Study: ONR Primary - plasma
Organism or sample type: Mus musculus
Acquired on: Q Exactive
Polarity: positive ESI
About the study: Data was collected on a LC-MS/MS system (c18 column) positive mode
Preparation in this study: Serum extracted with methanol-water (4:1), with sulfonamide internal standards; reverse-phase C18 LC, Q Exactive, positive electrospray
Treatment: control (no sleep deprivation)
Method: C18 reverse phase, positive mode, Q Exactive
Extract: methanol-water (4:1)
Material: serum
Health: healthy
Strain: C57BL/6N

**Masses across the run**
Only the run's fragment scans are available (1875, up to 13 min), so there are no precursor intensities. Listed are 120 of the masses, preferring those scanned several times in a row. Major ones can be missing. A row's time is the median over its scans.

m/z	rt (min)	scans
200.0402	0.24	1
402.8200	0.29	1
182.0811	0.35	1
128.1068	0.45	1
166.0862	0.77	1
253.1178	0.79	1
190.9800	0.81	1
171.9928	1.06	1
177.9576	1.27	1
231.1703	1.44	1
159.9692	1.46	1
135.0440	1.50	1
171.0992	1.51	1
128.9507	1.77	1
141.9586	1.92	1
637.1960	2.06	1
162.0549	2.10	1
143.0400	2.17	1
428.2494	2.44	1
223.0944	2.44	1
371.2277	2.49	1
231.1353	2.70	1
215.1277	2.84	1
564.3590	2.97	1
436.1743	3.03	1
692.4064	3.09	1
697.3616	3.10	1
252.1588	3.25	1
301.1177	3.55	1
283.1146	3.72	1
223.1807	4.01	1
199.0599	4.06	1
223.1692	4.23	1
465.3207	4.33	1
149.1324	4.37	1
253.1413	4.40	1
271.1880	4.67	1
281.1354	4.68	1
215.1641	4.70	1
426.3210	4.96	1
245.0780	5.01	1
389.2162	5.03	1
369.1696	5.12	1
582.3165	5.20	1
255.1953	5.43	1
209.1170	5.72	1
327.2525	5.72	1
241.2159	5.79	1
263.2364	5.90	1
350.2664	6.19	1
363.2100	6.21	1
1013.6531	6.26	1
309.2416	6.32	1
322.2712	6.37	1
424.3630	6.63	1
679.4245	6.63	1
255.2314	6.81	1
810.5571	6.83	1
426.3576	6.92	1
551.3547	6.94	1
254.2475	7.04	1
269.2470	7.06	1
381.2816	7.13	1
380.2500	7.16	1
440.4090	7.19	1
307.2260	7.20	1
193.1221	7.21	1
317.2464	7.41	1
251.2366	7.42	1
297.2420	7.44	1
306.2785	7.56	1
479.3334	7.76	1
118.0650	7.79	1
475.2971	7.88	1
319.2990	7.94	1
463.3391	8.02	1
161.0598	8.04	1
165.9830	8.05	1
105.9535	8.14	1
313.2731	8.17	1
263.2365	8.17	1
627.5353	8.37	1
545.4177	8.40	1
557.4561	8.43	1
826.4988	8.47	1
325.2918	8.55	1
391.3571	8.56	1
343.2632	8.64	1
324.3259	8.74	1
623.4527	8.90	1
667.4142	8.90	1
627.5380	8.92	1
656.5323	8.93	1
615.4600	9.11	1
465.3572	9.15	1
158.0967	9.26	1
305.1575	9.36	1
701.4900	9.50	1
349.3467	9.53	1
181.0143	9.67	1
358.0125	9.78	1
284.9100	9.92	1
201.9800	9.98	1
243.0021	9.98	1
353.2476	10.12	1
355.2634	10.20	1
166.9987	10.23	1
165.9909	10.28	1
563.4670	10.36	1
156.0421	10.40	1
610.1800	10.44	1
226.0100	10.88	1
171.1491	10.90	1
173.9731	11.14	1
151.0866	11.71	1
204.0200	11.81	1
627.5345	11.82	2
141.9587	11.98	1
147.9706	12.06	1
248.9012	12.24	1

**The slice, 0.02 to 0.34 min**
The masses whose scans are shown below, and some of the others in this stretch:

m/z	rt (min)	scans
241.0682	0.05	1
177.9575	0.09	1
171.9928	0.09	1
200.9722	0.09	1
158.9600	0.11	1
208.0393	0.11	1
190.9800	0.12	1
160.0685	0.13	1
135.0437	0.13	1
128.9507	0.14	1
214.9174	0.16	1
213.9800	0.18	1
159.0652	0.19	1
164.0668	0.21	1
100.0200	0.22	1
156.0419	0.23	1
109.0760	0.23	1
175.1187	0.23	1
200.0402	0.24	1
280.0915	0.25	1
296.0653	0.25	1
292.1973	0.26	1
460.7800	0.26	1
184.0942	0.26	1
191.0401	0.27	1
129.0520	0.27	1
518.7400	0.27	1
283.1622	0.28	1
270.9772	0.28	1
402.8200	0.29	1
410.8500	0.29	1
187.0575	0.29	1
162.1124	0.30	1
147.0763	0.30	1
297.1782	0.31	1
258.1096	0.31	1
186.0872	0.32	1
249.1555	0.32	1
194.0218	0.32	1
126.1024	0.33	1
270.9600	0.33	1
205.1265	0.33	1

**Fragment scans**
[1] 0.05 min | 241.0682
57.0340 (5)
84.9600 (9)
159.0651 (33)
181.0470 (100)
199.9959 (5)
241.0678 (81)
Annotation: triacetin, CC(=O)OCC(COC(C)=O)OC(C)=O or a close isomer (C9H14O6, [M+Na]+). Class: Glycerolipids.
Structure candidates for C9H14O6 [M+Na]+, most likely first:
triacetin, CC(=O)OCC(COC(C)=O)OC(C)=O (0.47)
something else (0.53)
Annotated peaks:
57.0340: C3H5O+ (C6H9NaO5 lost)
159.0651: C7H11O4+ (C2H3NaO2 lost)
181.0470: C7H10NaO4+ (C2H4O2 lost)
241.0678: C9H14NaO6+ (precursor)

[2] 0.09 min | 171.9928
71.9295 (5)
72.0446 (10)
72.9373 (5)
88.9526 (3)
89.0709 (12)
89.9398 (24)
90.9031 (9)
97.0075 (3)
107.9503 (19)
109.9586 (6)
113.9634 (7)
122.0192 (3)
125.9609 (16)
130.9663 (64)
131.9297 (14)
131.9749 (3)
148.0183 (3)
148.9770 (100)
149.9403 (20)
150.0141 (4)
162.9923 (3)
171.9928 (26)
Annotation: Likely inorganic or metal-containing ion.

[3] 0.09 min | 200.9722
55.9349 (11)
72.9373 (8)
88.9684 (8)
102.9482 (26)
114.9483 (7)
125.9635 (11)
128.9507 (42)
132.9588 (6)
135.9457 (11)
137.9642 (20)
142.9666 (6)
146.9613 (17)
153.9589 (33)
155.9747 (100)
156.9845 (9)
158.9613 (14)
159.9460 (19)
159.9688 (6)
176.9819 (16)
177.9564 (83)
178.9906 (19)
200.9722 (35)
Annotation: Likely inorganic or metal-containing ion.

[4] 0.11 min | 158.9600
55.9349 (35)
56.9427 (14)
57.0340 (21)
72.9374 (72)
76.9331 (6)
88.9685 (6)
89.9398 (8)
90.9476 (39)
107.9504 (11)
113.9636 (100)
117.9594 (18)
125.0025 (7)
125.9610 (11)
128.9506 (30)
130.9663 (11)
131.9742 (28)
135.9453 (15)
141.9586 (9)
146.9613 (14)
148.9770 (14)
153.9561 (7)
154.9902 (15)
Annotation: Likely inorganic or metal-containing ion.

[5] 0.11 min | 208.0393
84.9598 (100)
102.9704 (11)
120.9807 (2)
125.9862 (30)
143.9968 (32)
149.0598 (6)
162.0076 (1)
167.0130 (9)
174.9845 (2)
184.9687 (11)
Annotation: Reads as calcium adduct ion (CaC7H10N3O2+).

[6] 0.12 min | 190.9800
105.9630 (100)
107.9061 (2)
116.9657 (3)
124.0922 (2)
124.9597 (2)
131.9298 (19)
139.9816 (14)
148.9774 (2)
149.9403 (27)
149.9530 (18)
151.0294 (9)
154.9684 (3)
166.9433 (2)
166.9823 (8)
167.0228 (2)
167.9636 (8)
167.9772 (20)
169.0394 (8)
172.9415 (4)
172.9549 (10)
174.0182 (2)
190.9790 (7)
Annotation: Likely inorganic or metal-containing ion.

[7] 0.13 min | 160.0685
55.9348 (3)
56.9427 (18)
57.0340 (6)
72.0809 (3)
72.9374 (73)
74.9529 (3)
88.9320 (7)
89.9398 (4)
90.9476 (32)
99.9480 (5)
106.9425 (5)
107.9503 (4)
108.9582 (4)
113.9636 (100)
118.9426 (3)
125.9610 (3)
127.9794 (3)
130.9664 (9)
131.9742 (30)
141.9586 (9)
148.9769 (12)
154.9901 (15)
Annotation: Likely inorganic or metal-containing ion.

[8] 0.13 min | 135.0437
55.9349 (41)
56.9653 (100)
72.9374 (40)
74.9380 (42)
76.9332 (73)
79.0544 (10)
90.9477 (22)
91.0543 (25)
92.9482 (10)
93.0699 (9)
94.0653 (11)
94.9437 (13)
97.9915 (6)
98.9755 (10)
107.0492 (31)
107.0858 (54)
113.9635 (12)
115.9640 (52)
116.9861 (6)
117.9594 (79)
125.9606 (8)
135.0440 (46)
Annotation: Best ion formula, uncertain: C8H7O2+. A better scan would help confirm this. Some main peaks are unassigned, so the spectrum may be mixed.

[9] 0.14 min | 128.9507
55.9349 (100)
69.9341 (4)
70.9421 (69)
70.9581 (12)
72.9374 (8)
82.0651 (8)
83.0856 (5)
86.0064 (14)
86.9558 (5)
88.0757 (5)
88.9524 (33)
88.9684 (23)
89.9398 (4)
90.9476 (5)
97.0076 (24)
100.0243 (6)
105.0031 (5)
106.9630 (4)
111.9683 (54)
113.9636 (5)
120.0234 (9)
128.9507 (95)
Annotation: Likely inorganic or metal-containing ion.

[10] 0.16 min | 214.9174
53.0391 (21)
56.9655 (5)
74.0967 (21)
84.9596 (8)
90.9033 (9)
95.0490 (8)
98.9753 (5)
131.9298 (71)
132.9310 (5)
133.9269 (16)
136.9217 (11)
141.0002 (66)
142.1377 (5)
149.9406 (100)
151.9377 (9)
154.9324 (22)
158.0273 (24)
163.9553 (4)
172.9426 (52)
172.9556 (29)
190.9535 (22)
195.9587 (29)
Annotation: Likely inorganic or metal-containing ion.

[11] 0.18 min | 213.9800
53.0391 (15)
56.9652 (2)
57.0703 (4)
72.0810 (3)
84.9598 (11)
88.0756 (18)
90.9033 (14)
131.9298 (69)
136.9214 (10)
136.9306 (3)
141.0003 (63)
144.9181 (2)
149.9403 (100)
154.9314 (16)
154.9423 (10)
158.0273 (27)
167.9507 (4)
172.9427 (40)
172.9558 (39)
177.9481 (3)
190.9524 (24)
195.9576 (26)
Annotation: Likely inorganic or metal-containing ion.

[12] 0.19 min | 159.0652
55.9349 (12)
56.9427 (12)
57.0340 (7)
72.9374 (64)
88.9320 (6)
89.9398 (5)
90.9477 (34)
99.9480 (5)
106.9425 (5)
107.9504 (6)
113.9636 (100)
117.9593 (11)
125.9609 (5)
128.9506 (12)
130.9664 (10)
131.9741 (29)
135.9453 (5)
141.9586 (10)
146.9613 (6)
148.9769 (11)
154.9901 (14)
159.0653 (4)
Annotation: Best ion formula, uncertain: C7H11O4+. This spectrum alone may not be enough to confirm it. Some main peaks are unassigned, so the spectrum may be mixed.

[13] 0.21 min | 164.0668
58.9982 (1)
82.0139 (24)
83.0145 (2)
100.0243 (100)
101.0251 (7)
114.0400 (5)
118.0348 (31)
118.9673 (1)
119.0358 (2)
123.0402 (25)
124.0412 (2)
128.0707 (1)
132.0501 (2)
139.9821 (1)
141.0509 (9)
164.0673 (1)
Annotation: Reads as magnesium adduct ion (MgC6H10N3O+).

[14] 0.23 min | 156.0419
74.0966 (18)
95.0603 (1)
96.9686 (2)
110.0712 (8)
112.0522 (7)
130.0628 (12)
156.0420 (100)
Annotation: Losses from the precursor: CO2 to 112.0522, C3H9N to 96.9686. Formula: undetermined. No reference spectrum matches.

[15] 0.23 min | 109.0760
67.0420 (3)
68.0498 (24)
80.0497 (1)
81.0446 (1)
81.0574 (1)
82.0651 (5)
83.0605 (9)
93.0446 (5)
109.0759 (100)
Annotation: Composition C6H9N2+; not identified further.
Annotated peaks:
68.0498: C4H6N+ (C2H3N lost)
82.0651: C5H8N+ (HCN lost)
83.0605: C4H7N2+ (C2H2 lost)
93.0446: C5H5N2+ (CH4 lost)
109.0759: C6H9N2+ (precursor)

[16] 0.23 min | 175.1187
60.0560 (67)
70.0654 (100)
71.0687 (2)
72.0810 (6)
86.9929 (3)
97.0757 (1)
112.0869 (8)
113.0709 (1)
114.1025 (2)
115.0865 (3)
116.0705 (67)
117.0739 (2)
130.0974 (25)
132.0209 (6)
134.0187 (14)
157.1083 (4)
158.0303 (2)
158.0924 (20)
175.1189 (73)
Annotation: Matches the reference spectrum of Arginine. Formula C6H14N4O2, ion [M+H]+, structure N=C(N)NCCCC(N)C(=O)O.
Annotated peaks:
70.0654: C4H8N+ (C2H7N3O2 lost)
72.0810: C4H10N+ (C2H5N3O2 lost)
112.0869: C5H10N3+ (CH5NO2 lost)
113.0709: C5H9N2O+ (CH6N2O lost)
114.1025: C5H12N3+ (CH3NO2 lost)
115.0865: C5H11N2O+ (CH4N2O lost)
116.0705: C5H10NO2+ (CH5N3 lost)
130.0974: C5H12N3O+ (CH3NO lost)
157.1083: C6H13N4O+ (H2O lost)
158.0924: C6H12N3O2+ (NH3 lost)
175.1189: C6H15N4O2+ (precursor)

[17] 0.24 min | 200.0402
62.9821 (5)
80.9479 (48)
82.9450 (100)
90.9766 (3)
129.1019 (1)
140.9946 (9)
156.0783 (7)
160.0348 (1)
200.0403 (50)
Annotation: Likely inorganic or metal-containing ion.

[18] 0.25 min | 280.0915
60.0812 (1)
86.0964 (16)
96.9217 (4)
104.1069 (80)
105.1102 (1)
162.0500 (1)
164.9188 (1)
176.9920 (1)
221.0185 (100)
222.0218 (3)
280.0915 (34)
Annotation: C8H20NO6P, seen as [M+Na]+; assigned to Glycero-3-phosphocholine, C[N+](C)(C)CCOP(=O)([O-])OCC(O)CO. Class: Glycerophospholipids.
Structure candidates for C8H20NO6P [M+Na]+, most likely first:
Glycero-3-phosphocholine, C[N+](C)(C)CCOP(=O)([O-])OCC(O)CO (0.98)
something else (0.02)
Annotated peaks:
86.0964: C5H12N+ (C3H8NaO6P lost)
104.1069: C5H14NO+ choline
221.0185: C5H11NaO6P+ (C3H9N lost)
280.0915: C8H20NNaO6P+ (precursor)

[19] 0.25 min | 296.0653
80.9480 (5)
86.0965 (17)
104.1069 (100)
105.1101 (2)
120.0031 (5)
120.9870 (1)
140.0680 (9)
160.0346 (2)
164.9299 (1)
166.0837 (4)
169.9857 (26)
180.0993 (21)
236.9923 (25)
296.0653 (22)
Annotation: Elutes with scan 18, and together they fit one molecule, C8H20NO6P, as [M+Na]+ there and [M+K]+ here. From this scan alone: Losses from the precursor: C3H9N to 236.9923. Fragments with one fitting formula: 104.1069 C5H14NO+, 86.0965 C5H12N+. Possible markers: 104.1069 (choline), 86.0965 (leucine or isoleucine immonium). Formula candidates: C11H16NNaO5P+ 0.09. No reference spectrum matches.

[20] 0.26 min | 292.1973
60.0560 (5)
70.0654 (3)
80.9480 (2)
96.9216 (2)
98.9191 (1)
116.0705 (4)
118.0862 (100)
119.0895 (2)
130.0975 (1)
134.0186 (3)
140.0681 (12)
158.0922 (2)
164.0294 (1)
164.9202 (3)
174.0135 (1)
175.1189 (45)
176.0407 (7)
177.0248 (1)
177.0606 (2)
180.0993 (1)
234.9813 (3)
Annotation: Formula: undetermined. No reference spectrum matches.

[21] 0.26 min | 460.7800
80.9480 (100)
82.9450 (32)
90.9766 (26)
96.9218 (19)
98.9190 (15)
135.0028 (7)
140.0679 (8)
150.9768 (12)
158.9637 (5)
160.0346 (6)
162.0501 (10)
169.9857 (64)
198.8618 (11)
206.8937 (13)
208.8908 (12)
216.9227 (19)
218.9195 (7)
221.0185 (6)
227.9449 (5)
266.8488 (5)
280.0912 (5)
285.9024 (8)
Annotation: Likely inorganic or metal-containing ion.

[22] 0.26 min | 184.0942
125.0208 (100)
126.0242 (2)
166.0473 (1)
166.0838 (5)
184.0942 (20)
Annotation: Composition C7H15NNaO3+; not identified further. A better scan would help confirm this.
Structure candidates for C7H16NO3 [M+Na]+, most likely first:
Carnitine, C[N+](C)(C)CC(O)CC(=O)O (0.36)
something else (0.64)
Annotated peaks:
125.0208: C4H6NaO3+ (C3H9N lost)
166.0838: C7H13NNaO2+ (H2O lost)
184.0942: C7H15NNaO3+ (precursor)

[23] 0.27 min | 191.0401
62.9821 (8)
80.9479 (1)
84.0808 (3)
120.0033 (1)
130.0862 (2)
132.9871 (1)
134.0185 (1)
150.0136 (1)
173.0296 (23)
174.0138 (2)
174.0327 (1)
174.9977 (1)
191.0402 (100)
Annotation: Losses from the precursor: NH3 to 174.0138, H2O to 173.0296. Formula: undetermined. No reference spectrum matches.

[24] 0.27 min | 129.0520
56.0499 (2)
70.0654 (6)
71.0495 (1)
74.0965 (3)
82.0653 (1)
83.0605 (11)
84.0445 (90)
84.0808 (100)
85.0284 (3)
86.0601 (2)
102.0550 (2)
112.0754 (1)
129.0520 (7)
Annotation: Fragments with one fitting formula: 84.0445 C4H6NO+, 83.0605 C4H7N2+. Possible markers: 84.0445 (glutamate or glutamine fragment). Formula: undetermined. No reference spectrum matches.

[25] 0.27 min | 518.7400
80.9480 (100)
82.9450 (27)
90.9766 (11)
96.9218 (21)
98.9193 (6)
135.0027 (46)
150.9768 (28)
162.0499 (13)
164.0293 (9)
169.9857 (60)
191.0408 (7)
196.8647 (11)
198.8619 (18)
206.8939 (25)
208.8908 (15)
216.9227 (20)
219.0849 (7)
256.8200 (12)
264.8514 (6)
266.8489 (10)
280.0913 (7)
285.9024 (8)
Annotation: Likely inorganic or metal-containing ion.

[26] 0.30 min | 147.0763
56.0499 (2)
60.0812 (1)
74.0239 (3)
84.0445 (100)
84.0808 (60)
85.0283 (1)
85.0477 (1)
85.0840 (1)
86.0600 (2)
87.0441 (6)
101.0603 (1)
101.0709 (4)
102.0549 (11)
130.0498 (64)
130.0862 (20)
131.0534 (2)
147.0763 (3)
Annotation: Level 2: Glutamine | C5H10N2O3 | [M+H]+ | NC(=O)CCC(N)C(=O)O.
Annotated peaks:
56.0499: C3H6N+ (C2H5NO3 lost)
84.0445: C4H6NO+ (CH5NO2 lost)
85.0283: C4H5O2+ (CH6N2O lost)
101.0709: C4H9N2O+ (CH2O2 lost)
102.0549: C4H8NO2+ (CH3NO lost)
130.0498: C5H8NO3+ (NH3 lost)
147.0763: C5H11N2O3+ (precursor)

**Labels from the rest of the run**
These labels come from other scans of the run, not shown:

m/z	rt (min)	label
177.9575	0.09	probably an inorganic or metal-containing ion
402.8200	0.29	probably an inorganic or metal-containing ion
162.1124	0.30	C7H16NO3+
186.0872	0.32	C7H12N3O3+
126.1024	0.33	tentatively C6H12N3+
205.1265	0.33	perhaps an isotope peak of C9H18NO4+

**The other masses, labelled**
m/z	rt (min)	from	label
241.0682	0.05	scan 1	triacetin or an isomer, C9H14O6 [M+Na]+
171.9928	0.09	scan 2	probably an inorganic or metal-containing ion
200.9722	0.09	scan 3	probably an inorganic or metal-containing ion
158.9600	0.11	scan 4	probably an inorganic or metal-containing ion
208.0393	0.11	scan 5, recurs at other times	probably a calcium adduct ion (perhaps background, or a peak's tail)
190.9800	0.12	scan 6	probably an inorganic or metal-containing ion
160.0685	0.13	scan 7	probably an inorganic or metal-containing ion
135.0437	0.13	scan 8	tentatively C8H7O2+ (the spectrum may be mixed)
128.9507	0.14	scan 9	probably an inorganic or metal-containing ion
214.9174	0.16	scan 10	probably an inorganic or metal-containing ion
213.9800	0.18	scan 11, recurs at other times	probably an inorganic or metal-containing ion (perhaps background, or a peak's tail)
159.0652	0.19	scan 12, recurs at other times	tentatively C7H11O4+ (the spectrum may be mixed) (perhaps background, or a peak's tail)
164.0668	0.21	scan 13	probably a magnesium adduct ion
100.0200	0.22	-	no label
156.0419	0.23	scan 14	no label
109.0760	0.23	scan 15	C6H9N2+
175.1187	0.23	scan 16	putatively Arginine, C6H14N4O2 [M+H]+
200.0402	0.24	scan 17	probably an inorganic or metal-containing ion
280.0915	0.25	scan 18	Glycero-3-phosphocholine, C8H20NO6P [M+Na]+
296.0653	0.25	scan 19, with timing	probably [M+K]+ of the molecule that gives 280.0915 (Glycero-3-phosphocholine)
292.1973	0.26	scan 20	no label
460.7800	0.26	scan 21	probably an inorganic or metal-containing ion
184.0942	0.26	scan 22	probably C7H15NNaO3+
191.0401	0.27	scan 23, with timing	probably [M+2Na-H]+ of the molecule that gives 147.0763 (putatively Glutamine)
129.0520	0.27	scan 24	no label
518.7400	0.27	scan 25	probably an inorganic or metal-containing ion
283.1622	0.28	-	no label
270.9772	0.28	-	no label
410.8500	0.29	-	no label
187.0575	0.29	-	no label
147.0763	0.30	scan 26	putatively Glutamine, C5H10N2O3 [M+H]+
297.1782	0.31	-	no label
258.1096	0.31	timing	probably [M+H]+ of the molecule that gives 280.0915 (Glycero-3-phosphocholine)
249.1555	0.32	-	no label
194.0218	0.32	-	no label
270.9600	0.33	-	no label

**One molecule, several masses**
- At 0.25 min, 3 masses probably come from one molecule, Glycero-3-phosphocholine (C8H20NO6P): 280.0915 [M+Na]+, 258.1096 [M+H]+ and 296.0653 [M+K]+.
- At 0.30 min, 2 masses probably come from one molecule, putatively Glutamine (C5H10N2O3): 147.0763 [M+H]+ and 191.0401 [M+2Na-H]+.